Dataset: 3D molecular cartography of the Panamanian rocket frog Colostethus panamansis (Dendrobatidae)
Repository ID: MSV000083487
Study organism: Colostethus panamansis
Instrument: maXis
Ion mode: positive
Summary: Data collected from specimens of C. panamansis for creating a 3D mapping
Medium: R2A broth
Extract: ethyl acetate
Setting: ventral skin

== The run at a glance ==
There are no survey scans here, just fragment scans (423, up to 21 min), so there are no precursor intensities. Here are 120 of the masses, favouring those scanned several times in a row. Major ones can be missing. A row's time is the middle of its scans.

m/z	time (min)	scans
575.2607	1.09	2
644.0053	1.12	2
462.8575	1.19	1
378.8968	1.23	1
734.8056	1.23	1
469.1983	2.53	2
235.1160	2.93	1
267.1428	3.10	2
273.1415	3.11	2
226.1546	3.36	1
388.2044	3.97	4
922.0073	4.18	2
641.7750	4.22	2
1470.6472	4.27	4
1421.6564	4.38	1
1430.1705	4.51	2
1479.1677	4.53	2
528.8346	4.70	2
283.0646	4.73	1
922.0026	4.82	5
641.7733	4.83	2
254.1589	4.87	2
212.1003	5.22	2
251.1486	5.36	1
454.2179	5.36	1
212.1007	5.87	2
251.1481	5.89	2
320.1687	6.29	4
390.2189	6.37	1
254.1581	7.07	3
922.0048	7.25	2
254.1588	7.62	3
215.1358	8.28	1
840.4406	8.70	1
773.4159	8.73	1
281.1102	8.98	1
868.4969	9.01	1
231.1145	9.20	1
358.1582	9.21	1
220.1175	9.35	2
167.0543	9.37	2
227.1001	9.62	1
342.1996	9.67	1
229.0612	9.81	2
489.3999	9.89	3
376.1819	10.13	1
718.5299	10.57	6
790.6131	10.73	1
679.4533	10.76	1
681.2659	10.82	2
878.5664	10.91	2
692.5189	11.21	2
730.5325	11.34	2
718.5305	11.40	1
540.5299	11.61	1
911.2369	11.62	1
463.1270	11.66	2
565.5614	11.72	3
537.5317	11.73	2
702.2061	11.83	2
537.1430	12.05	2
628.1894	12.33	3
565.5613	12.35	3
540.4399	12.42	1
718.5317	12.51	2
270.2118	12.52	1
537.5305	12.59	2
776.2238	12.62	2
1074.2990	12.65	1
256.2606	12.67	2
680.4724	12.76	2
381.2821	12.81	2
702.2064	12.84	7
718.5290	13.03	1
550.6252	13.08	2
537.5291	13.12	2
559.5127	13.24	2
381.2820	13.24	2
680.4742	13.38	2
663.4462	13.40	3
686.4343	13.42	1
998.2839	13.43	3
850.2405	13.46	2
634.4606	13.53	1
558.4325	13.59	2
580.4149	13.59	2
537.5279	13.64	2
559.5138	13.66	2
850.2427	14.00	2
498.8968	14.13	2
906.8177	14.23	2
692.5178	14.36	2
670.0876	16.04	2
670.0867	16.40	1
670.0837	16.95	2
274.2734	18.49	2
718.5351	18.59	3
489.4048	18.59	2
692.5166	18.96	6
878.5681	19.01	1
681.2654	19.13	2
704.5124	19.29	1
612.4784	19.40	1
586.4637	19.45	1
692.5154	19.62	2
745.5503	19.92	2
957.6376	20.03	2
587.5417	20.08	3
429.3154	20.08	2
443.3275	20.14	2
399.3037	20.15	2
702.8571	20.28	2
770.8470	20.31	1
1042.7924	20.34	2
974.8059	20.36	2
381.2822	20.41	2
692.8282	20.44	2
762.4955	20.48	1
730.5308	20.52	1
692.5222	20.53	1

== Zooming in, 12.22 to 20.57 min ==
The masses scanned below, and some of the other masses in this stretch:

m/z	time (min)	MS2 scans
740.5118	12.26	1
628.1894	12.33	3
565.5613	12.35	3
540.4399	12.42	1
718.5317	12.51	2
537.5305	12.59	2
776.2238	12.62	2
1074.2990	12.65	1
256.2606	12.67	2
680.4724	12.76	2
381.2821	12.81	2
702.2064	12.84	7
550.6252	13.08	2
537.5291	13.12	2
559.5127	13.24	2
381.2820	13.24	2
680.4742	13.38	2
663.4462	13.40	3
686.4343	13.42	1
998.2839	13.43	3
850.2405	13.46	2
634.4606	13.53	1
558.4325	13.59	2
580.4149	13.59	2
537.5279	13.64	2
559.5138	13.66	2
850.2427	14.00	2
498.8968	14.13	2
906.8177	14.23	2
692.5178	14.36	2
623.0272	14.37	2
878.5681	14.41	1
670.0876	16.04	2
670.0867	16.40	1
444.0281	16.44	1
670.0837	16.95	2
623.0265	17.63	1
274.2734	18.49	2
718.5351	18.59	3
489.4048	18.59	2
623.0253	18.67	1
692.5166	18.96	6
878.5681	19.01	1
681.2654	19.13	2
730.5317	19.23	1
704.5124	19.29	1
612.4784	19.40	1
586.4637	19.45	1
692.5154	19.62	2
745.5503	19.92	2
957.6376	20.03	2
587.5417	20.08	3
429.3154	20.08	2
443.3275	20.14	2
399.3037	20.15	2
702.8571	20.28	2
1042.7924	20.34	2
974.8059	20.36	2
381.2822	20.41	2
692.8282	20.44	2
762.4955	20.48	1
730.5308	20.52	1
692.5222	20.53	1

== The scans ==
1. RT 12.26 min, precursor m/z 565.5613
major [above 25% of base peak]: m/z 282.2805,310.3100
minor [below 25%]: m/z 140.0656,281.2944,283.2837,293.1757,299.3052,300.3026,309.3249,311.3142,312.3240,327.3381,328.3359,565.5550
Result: Ion C36H73N2O2+, likely [M+H]+ of C36H72N2O2; structure open. (p = 0.96).
Possible structures for C36H72N2O2 [M+H]+ (probability): 0.56 N-[2-(hexadecanoylamino)ethyl]octadecanamide, CCCCCCCCCCCCCCCCCC(=O)NCCNC(=O)CCCCCCCCCCCCCCC | 0.44 none of these
Peaks: 327.3381: C20H43N2O+ | 312.3240: C20H42NO+ | 310.3100: C20H40NO+ | 309.3249: C20H41N2+ | 299.3052: C18H39N2O+ | 282.2805: C18H36NO+ | 281.2944: C18H37N2+

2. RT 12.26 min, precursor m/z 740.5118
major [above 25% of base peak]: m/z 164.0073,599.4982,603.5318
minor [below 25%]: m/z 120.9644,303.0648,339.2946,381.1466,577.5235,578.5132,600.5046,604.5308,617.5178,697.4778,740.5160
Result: Tentatively the lipid PE 34:1 (C39H76NO8P, [M+Na]+). This ion alone may not settle the call. (p = 0.50).
Peaks: 740.5160: C39H76NNaO8P+ (precursor) | 697.4778: C37H71NaO8P+ | 617.5178: C37H70NaO5+ | 603.5318: C37H72NaO4+ | 599.4982: C37H68NaO4+ | 164.0073: C2H8NNaO4P+

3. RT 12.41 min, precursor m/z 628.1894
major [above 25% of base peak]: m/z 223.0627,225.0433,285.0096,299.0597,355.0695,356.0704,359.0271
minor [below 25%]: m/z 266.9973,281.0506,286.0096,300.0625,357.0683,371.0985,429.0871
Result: Level 4: C27H34NO16+.
Peaks: 429.0871: C14H21O15+ | 371.0985: C16H19O10+ | 357.0683: C11H17O13+ | 299.0597: C9H15O11+ | 285.0096: C7H9O12+ | 281.0506: C9H13O10+ | 266.9973: C7H7O11+

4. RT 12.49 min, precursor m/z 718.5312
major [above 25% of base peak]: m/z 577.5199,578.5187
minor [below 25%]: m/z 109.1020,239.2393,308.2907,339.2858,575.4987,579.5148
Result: Best ion formula, uncertain: C39H77NO8P+. This scan alone may not settle the call. (p = 0.64).
Peaks: 579.5148: C33H72O5P+ | 577.5199: C37H69O4+ | 339.2858: C21H39O3+ | 239.2393: C16H31O+

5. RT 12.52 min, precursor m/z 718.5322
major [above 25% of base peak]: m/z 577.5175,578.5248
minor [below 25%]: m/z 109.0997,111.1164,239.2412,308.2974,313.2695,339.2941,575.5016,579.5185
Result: Ion C39H77NO8P+, likely [M+H]+ of C39H76NO8P; structure open. (p = 0.93). Likely class: Glycerophospholipids.
Peaks: 578.5248: C33H73NO4P+ | 577.5175: C37H69O4+ | 308.2974: C20H38NO+

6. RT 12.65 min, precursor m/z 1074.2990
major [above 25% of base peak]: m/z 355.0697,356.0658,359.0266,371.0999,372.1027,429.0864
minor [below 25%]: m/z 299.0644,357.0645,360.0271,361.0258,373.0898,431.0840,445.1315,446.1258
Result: Reads as siloxane background ion. (p = 0.95)

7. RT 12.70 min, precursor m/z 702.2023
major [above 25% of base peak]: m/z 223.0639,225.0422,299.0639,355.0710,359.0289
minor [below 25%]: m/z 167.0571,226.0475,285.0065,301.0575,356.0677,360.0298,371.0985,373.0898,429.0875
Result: Reads as siloxane background ion. (p = 0.95)

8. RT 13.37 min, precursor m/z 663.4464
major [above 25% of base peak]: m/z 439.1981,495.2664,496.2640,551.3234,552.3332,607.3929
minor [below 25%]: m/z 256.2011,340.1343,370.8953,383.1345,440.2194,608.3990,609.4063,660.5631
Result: [M+H]+ of C42H63O4P; probably Tris(2,4-di-tert-butylphenyl)phosphate, CC(C)(C)c1ccc(OP(=O)(Oc2ccc(C(C)(C)C)cc2C(C)(C)C)Oc2ccc(C(C)(C)C)cc2C(C)(C)C)c(C(C)(C)C)c1 or a near isomer. This scan alone may not settle the call. (p = 0.72).
Possible structures for C42H63O4P [M+H]+ (probability): 0.36 Tris(2,4-di-tert-butylphenyl)phosphate, CC(C)(C)c1ccc(OP(=O)(Oc2ccc(C(C)(C)C)cc2C(C)(C)C)Oc2ccc(C(C)(C)C)cc2C(C)(C)C)c(C(C)(C)C)c1 | 0.04 tris(2,3-ditert-butylphenyl) phosphate, CC(C)(C)c1cccc(OP(=O)(Oc2cccc(C(C)(C)C)c2C(C)(C)C)Oc2cccc(C(C)(C)C)c2C(C)(C)C)c1C(C)(C)C | 0.60 none of these
Peaks: 609.4063: C38H58O4P+ | 607.3929: C38H56O4P+ | 551.3234: C34H48O4P+ | 495.2664: C30H40O4P+ | 439.1981: C26H32O4P+

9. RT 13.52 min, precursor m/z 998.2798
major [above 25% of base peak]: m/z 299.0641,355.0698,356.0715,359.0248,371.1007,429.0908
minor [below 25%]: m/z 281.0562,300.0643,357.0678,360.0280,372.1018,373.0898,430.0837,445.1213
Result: Reads as siloxane background ion. (p = 0.95)

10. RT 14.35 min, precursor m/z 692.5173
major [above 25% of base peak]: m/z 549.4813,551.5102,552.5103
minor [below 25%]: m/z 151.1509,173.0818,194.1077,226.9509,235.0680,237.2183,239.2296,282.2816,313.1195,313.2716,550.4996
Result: Best ion formula, uncertain: C37H75NO8P+.

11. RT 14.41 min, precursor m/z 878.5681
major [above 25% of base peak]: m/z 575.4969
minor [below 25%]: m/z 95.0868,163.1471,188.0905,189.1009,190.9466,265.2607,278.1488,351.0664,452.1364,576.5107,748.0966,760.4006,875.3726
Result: Ion C45H85NO13P+, likely [M+H]+ of C45H84NO13P; structure open. This scan alone may not settle the call. (p = 0.74).
Possible structures for C45H84NO13P [M+H]+ (probability): 0.42 CCCCCC=CCC=CCCCCCCCC(=O)OC(COC(=O)CCCCCCCCCCCCCCC)COP(=O)(O)OCCNCC1(O)OCC(O)C(O)C1O | 0.58 none of these
Peaks: 576.5107: C33H71NO4P+ | 278.1488: C12H25NO4P+ | 188.0905: C8H14NO4+ | 163.1471: C12H19+ | 95.0868: C7H11+

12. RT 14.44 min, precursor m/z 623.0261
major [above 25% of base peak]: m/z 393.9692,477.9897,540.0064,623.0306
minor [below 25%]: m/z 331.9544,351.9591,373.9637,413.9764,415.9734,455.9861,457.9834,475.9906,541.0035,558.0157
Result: Reads as inorganic or metal-containing ion. (p = 0.80)

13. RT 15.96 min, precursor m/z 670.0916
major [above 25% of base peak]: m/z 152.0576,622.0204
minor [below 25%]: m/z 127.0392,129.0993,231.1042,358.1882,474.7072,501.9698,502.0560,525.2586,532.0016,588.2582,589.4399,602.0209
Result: Best ion formula, uncertain: C19H26N7O16P2+. (p = 0.56).
Possible structures for C19H25N7O16P2 [M+H]+ (probability): 0.32 Nc1nc2c(ncn2C2OC(CO)C(OP(=O)(O)OCC3OC(n4ccc(=O)[nH]c4=O)C(O)C3OP(=O)(O)O)C2O)c(=O)[nH]1 | 0.68 none of these
Peaks: 127.0392: C6H7O3+

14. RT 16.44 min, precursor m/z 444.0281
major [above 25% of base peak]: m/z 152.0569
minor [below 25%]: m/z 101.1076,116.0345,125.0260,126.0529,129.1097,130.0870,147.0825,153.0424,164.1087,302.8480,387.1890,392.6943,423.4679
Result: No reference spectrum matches. No formula scored well. Small ions: 101.1076 C5H13N2+.

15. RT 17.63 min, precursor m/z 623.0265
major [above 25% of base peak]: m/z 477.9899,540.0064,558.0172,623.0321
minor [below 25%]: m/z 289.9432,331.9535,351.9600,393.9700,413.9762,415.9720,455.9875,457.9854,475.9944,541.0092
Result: Reads as inorganic or metal-containing ion. (p = 0.80)

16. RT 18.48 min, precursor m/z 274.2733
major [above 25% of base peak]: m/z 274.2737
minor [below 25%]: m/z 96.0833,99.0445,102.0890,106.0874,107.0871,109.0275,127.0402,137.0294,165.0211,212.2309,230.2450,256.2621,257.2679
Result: Best ion formula, uncertain: C16H36NO2+.

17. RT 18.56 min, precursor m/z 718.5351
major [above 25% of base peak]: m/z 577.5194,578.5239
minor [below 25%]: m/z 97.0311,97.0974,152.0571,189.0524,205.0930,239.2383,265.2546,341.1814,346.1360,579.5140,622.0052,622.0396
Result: Fragments are those of a phosphatidylethanolamine. Mass fits PE 34:1, C39H76NO8P, as [M+H]+.
Peaks: 579.5140: C33H72O5P+ | 577.5194: C37H69O4+ | 265.2546: C18H33O+ | 239.2383: C16H31O+ | 189.0524: C4H14O6P+ | 152.0571: C4H10NO5+

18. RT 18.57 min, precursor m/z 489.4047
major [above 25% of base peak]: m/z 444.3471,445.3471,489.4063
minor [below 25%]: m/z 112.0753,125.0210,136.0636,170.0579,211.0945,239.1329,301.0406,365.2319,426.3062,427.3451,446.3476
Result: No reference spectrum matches. Formula candidates: C30H53N2O3+ 0.40. Precursor loses C2H7N to 444.3471.

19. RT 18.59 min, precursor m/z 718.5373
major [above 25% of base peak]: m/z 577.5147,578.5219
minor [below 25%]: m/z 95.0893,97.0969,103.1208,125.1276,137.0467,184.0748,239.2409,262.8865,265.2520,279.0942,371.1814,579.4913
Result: Ion formula C39H77NO8P+; adduct and structure open. (p = 1.00). Likely class: Glycerophospholipids.
Peaks: 579.4913: C36H68O3P+ | 578.5219: C33H73NO4P+ | 265.2520: C18H33O+

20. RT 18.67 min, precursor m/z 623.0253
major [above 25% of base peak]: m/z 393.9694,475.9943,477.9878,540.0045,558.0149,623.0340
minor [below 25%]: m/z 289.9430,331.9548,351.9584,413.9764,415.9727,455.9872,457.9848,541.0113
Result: Reads as inorganic or metal-containing ion. (p = 0.80)

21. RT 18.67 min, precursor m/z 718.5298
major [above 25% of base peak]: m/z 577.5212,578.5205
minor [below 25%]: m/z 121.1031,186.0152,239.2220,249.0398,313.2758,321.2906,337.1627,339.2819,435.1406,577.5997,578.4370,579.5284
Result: Best ion formula, uncertain: C39H77NO8P+. (p = 0.74). Likely class: Glycerophospholipids. This scan alone may not settle the call.
Peaks: 577.5212: C37H69O4+ | 313.2758: C19H37O3+

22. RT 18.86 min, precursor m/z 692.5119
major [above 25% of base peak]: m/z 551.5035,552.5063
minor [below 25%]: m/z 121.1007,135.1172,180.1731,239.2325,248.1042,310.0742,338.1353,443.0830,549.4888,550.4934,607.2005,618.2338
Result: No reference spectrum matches. Formula candidates: C40H70NO8+ 0.20; C37H74NO8S+ 0.13.

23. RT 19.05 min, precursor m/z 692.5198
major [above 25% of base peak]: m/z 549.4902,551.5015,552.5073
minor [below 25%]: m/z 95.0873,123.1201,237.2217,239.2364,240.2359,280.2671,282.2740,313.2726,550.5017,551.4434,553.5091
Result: [M+H]+ of PE 32:0, C37H74NO8P (rule-based lipid annotation).
Peaks: 551.5015: C35H67O4+ | 551.4434: C30H64O6P+ | 550.5017: C31H69NO4P+ | 549.4902: C35H65O4+ | 313.2726: C19H37O3+ | 239.2364: C16H31O+ | 237.2217: C16H29O+ | 95.0873: C7H11+

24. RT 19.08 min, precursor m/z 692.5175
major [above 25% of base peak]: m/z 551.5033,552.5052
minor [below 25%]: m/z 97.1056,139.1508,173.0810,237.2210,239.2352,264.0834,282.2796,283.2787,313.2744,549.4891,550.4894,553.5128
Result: Ion C37H75NO8P+, likely [M+H]+ of C37H74NO8P; structure open. (p = 0.94). Likely class: Glycerophospholipids.
Peaks: 551.5033: C35H67O4+ | 549.4891: C35H65O4+ | 313.2744: C19H37O3+ | 282.2796: C18H36NO+ | 239.2352: C16H31O+ | 237.2210: C16H29O+

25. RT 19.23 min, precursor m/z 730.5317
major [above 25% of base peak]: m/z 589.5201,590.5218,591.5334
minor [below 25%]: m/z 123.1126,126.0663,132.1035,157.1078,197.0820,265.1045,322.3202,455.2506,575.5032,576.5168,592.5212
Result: Best ion formula, uncertain: C40H77NO8P+.
Peaks: 589.5201: C38H69O4+ | 575.5032: C37H67O4+ | 265.1045: C14H17O5+ | 197.0820: C10H13O4+ | 132.1035: C6H14NO2+

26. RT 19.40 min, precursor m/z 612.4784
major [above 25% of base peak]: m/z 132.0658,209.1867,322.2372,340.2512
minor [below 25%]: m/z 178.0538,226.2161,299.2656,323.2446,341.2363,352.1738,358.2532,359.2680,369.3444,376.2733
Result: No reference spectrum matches. No formula scored well.

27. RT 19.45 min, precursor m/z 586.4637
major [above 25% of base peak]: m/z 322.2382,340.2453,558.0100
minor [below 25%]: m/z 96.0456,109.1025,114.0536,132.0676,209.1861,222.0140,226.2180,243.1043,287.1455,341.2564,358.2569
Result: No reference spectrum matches. Formula candidates: C33H64NO7+ 0.09. Small ions: 109.1025 C8H13+.

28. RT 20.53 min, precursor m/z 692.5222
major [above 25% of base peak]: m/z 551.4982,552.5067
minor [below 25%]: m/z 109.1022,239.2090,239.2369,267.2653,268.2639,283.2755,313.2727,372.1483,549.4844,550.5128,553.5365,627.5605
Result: Level 3: PE 32:0 | C37H74NO8P | [M+H]+.
Peaks: 313.2727: C19H37O3+ | 268.2639: C17H34NO+ | 267.2653: C18H35O+ | 239.2369: C16H31O+ | 109.1022: C8H13+

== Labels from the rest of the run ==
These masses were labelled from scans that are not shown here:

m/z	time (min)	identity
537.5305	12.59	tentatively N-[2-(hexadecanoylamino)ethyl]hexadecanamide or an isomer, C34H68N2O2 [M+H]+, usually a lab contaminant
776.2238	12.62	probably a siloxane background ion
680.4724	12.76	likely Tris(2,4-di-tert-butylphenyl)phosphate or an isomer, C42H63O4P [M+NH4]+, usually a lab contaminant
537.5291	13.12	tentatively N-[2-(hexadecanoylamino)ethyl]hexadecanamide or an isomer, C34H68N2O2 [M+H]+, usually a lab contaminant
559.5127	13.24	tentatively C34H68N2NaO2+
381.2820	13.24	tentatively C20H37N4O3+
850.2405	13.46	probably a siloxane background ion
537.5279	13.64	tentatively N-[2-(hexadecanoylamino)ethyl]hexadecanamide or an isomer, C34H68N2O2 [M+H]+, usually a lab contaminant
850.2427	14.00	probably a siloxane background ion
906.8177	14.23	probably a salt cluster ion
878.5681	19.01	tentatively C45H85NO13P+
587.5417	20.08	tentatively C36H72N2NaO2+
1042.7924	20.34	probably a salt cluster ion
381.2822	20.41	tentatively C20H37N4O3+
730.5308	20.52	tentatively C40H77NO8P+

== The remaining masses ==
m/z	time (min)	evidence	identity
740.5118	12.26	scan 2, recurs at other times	tentatively PE 34:1, C39H76NO8P [M+Na]+ (perhaps background, or a peak's tail)
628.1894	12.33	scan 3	C27H34NO16+
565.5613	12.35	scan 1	probably C36H72N2O2 [M+H]+
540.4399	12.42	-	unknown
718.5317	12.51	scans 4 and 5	probably C39H76NO8P [M+H]+
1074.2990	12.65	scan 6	probably a siloxane background ion
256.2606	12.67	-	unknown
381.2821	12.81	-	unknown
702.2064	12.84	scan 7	probably a siloxane background ion
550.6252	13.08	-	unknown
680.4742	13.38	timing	probably [M+NH4]+ of the molecule that gives 663.4462 (likely Tris(2,4-di-tert-butylphenyl)phosphate or an isomer), usually a lab contaminant
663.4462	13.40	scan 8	likely Tris(2,4-di-tert-butylphenyl)phosphate or an isomer, C42H63O4P [M+H]+, usually a lab contaminant
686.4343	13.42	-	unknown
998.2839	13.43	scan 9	probably a siloxane background ion
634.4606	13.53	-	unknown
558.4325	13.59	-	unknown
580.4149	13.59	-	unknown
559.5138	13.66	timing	probably [M+Na]+ of the molecule that gives 537.5279 (tentatively N-[2-(hexadecanoylamino)ethyl]hexadecanamide or an isomer), usually a lab contaminant
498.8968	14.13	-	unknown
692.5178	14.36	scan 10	tentatively C37H75NO8P+
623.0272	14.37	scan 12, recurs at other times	probably an inorganic or metal-containing ion (perhaps background, or a peak's tail)
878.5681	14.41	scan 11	probably C45H84NO13P [M+H]+
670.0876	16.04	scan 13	tentatively C19H26N7O16P2+
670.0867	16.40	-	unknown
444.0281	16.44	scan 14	unknown
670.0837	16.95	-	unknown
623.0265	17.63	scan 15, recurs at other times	probably an inorganic or metal-containing ion (perhaps background, or a peak's tail)
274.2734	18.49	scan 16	tentatively C16H36NO2+
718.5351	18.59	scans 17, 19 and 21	PE 34:1, C39H76NO8P [M+H]+
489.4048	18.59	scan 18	unknown
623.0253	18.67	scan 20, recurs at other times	probably an inorganic or metal-containing ion (perhaps background, or a peak's tail)
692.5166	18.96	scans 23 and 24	PE 32:0, C37H74NO8P [M+H]+
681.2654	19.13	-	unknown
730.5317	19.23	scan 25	tentatively C40H77NO8P+
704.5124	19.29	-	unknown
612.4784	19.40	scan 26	unknown
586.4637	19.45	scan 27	unknown
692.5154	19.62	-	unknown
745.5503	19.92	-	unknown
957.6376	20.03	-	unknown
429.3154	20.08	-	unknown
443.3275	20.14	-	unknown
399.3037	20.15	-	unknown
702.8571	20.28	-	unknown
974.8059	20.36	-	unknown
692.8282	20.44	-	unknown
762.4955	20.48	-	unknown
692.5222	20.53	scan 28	PE 32:0, C37H74NO8P [M+H]+

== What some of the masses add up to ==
- At 13.40 min, 2 masses probably come from one molecule, likely Tris(2,4-di-tert-butylphenyl)phosphate or an isomer (C42H63O4P), usually a lab contaminant: 663.4462 [M+H]+ and 680.4742 [M+NH4]+.
- At 13.64 min, 2 masses probably come from one molecule, tentatively N-[2-(hexadecanoylamino)ethyl]hexadecanamide or an isomer (C34H68N2O2), usually a lab contaminant: 537.5279 [M+H]+ and 559.5138 [M+Na]+.